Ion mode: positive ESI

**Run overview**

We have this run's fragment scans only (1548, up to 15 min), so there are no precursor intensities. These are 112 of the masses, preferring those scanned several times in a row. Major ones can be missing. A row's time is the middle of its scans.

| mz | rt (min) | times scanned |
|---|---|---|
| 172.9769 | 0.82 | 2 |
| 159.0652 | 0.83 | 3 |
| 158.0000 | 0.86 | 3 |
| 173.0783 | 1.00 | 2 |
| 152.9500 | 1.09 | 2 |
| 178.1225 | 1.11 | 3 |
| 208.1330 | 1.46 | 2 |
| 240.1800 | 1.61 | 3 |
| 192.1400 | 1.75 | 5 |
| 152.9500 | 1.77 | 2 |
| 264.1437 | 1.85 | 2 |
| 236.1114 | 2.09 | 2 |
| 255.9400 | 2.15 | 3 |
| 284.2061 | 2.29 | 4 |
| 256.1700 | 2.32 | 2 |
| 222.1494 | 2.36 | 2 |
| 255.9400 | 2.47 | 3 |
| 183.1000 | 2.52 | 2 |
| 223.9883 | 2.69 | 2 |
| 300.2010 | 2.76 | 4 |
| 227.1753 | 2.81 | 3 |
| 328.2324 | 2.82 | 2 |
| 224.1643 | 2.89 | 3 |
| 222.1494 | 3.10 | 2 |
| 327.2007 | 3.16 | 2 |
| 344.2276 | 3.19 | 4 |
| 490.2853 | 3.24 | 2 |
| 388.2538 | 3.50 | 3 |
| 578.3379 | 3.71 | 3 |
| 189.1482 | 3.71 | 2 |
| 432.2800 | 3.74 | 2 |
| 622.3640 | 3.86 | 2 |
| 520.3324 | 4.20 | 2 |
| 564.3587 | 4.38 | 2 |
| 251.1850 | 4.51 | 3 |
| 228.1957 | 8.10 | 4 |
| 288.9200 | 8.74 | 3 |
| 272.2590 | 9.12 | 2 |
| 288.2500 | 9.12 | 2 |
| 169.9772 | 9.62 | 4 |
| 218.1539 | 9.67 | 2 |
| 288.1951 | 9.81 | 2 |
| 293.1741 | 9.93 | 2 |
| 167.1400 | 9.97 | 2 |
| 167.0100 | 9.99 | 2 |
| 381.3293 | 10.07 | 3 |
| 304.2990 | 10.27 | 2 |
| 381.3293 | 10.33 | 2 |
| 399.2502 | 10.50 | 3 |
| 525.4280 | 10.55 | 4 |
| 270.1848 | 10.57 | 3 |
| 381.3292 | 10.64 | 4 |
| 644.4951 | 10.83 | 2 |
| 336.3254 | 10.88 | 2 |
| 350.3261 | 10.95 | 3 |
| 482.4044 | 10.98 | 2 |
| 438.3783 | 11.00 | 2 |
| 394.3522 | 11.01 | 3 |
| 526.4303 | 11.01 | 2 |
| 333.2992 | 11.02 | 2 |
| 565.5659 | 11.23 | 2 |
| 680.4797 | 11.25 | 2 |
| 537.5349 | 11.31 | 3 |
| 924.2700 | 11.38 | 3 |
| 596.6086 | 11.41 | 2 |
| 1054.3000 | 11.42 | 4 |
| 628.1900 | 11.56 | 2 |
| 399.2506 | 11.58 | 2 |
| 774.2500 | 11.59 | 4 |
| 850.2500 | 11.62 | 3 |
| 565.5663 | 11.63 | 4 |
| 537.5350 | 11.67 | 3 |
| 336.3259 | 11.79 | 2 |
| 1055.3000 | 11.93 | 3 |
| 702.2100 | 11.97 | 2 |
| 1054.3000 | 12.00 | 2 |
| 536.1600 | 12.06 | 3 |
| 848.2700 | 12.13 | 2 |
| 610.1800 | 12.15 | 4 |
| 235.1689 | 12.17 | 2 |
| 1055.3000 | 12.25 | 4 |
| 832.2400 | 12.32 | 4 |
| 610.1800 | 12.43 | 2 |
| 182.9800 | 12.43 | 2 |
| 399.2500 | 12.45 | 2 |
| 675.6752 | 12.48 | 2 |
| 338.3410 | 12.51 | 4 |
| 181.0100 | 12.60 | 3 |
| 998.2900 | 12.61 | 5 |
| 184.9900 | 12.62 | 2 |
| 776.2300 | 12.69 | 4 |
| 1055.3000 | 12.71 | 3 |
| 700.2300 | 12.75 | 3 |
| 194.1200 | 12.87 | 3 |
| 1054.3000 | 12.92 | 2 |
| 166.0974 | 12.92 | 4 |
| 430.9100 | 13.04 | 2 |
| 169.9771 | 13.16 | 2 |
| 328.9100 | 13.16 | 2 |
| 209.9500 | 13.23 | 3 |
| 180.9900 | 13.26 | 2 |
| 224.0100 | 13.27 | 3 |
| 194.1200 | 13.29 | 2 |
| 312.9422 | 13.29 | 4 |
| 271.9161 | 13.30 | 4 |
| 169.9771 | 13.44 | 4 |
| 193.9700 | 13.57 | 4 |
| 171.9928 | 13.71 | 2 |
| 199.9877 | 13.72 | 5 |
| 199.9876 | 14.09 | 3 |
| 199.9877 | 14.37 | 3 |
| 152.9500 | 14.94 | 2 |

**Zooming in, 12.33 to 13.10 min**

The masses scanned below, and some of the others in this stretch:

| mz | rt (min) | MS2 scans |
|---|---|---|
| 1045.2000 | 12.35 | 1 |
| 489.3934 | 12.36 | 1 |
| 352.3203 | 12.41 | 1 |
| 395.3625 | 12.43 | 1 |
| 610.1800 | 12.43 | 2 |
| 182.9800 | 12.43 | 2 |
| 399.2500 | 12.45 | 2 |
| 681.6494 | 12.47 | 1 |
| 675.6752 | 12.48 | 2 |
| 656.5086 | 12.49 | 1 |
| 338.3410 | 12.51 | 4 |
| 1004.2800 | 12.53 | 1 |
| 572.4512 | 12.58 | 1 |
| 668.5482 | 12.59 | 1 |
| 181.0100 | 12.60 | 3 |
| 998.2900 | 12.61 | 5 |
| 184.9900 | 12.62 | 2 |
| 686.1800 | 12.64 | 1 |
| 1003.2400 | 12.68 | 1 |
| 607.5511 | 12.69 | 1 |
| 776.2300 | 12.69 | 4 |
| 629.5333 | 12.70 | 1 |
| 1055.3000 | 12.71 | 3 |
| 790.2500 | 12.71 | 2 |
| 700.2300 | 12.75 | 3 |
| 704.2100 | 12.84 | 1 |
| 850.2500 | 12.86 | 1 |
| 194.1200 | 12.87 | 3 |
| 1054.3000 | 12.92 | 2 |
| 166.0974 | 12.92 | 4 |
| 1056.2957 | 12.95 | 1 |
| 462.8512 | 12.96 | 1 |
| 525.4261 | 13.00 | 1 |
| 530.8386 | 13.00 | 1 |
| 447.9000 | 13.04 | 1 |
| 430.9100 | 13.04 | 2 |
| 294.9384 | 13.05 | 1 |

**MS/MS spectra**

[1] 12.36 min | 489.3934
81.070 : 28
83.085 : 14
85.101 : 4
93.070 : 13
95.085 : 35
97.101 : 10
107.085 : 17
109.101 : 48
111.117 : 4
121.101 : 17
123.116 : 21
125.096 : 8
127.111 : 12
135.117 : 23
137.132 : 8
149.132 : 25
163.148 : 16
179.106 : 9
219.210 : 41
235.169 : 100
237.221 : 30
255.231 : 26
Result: Tentative composition C31H53O4+.
Peak assignments:
  81.070: C6H9+
  83.085: C6H11+
  85.101: C6H13+
  93.070: C7H9+
  95.085: C7H11+
  97.101: C7H13+
  107.085: C8H11+
  109.101: C8H13+
  111.117: C8H15+
  121.101: C9H13+
  123.116: C9H15+
  125.096: C8H13O+
  127.111: C8H15O+
  135.117: C10H15+
  137.132: C10H17+
  149.132: C11H17+
  163.148: C12H19+
  179.106: C11H15O2+
  219.210: C16H27+
  235.169: C15H23O2+
  237.221: C16H29O+
  255.231: C16H31O2+

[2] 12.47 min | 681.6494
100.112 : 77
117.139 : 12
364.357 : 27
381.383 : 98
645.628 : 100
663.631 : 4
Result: The ion is C42H85N2O4+. Likely class: Fatty Acyls.
Peak assignments:
  100.112: C6H14N+
  117.139: C6H17N2+
  364.357: C24H46NO+
  381.383: C24H49N2O+
  645.628: C42H81N2O2+ loss of 2 H2O

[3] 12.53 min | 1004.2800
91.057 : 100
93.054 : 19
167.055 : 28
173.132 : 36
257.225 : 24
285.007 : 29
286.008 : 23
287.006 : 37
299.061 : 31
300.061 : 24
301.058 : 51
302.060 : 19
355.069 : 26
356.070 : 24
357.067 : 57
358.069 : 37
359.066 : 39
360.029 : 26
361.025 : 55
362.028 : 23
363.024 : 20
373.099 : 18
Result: Fragments with one fitting formula: 173.132 C13H17+, 93.054 C3H9O3+. No formula scored well. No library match.

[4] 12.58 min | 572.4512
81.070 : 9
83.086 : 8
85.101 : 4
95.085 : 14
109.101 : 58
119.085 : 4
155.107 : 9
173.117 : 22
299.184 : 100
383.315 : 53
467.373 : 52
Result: Tentative composition C32H62NO7+.
Peak assignments:
  81.070: C6H9+
  83.086: C6H11+
  85.101: C6H13+
  95.085: C7H11+
  109.101: C8H13+
  119.085: C9H11+
  155.107: C9H15O2+
  173.117: C9H17O3+
  299.184: C16H27O5+
  383.315: C23H43O4+ loss of C9H19NO3
  467.373: C28H51O5+ loss of C4H11NO2

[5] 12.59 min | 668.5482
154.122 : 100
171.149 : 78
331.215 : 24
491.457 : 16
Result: Fragments with one fitting formula: 171.149 C9H19N2O+, 154.122 C9H16NO+. No formula scored well. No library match.

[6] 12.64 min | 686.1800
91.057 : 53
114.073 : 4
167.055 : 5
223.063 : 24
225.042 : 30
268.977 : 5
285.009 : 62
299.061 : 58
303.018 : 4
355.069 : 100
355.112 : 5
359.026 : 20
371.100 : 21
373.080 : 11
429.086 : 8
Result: Reads as siloxane background ion.

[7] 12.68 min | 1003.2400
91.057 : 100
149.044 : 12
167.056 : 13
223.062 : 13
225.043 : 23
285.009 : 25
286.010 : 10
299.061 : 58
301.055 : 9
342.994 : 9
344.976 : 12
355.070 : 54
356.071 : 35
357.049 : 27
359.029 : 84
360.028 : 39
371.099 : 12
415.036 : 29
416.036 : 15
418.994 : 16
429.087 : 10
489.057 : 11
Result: Reads as siloxane background ion.

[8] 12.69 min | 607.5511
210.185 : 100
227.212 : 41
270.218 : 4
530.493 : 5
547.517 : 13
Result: Ranked ion formulas (unconfirmed): C36H71N4O3+ 0.20. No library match.

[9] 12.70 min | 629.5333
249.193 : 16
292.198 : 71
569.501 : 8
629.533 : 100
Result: Tentative composition C36H70N4NaO3+.
Peak assignments:
  249.193: C13H26N2NaO+
  292.198: C14H27N3NaO2+
  569.501: C35H66N2NaO2+ loss of CH4N2O
  629.533: C36H70N4NaO3+ (precursor)

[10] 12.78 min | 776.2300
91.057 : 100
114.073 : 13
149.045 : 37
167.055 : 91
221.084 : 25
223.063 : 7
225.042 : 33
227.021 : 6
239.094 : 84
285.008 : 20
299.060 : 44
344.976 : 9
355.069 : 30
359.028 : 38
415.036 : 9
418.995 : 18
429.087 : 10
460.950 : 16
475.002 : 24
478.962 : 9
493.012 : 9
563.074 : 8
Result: Reads as siloxane background ion.

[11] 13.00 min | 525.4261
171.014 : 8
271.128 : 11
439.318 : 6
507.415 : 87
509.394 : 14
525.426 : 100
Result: Ion C30H57N2O5+; neutral C30H56N2O5, RDBE 4; structure open.
Peak assignments:
  271.128: C12H19N2O5+
  439.318: C24H43N2O5+ loss of C6H14
  507.415: C30H55N2O4+ loss of H2O
  509.394: C29H53N2O5+ loss of CH4
  525.426: C30H57N2O5+ (precursor)

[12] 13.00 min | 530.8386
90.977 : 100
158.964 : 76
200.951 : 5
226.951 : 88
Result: Reads as salt cluster ion (C5H9O12Cl2Na7K+).

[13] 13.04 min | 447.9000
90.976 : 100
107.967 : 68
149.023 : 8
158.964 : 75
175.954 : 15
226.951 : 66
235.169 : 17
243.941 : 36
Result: Reads as inorganic or metal-containing ion.

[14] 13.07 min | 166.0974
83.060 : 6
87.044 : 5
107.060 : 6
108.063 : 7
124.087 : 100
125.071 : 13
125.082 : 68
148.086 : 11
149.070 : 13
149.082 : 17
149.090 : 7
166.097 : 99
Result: C8H12N3O+; most likely C8H11N3O as [M+H]+. No structure assigned.
Candidates for C8H11N3O [M+H]+, with the chance of each:
  9% 1-(4,6-dimethyl-1,3,5-triazin-2-yl)propan-2-one, CC(=O)Cc1nc(C)nc(C)n1
  5% N-(4,6-dimethylpyrimidin-2-yl)acetamide, CC(=O)Nc1nc(C)cc(C)n1
  86% none of these
Peak assignments:
  83.060: C4H7N2+ loss of C4H5NO
  107.060: C6H7N2+ loss of C2H5NO
  124.087: C6H10N3+ loss of C2H2O
  125.071: C6H9N2O+ loss of C2H3N
  148.086: C8H10N3+ loss of H2O
  149.070: C8H9N2O+ loss of NH3
  166.097: C8H12N3O+ (precursor)

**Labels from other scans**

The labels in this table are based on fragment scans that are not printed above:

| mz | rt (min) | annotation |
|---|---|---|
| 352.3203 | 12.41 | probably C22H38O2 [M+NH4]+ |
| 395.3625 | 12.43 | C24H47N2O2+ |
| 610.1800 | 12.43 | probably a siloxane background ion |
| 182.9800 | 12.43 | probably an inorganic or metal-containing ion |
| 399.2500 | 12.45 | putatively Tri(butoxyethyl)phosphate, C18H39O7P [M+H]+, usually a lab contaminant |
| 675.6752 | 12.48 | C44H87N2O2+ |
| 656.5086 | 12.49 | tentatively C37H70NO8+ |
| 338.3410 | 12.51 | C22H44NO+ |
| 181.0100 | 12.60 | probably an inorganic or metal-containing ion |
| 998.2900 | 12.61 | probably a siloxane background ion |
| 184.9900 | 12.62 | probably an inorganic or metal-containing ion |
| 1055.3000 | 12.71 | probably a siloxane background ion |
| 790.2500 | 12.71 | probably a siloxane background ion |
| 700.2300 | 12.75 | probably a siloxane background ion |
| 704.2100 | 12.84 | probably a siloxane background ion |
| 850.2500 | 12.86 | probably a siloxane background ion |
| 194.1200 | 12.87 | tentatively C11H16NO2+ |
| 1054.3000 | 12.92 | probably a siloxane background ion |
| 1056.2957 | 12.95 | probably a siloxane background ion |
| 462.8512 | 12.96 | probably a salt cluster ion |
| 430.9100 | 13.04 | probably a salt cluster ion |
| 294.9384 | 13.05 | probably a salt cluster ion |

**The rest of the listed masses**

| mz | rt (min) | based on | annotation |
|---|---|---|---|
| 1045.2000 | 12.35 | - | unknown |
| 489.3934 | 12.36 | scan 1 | tentatively C31H53O4+ |
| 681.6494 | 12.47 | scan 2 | C42H85N2O4+ |
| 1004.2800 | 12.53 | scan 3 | unknown |
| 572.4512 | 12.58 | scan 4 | tentatively C32H62NO7+ |
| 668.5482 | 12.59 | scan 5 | unknown |
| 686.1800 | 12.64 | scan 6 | probably a siloxane background ion |
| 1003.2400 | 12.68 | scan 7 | probably a siloxane background ion |
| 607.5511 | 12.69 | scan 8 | unknown |
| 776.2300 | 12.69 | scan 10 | probably a siloxane background ion |
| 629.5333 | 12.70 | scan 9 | tentatively C36H70N4NaO3+ |
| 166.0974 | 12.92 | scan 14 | probably C8H11N3O [M+H]+ |
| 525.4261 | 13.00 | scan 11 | C30H57N2O5+ |
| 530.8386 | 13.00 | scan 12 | probably a salt cluster ion |
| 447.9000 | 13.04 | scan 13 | probably an inorganic or metal-containing ion |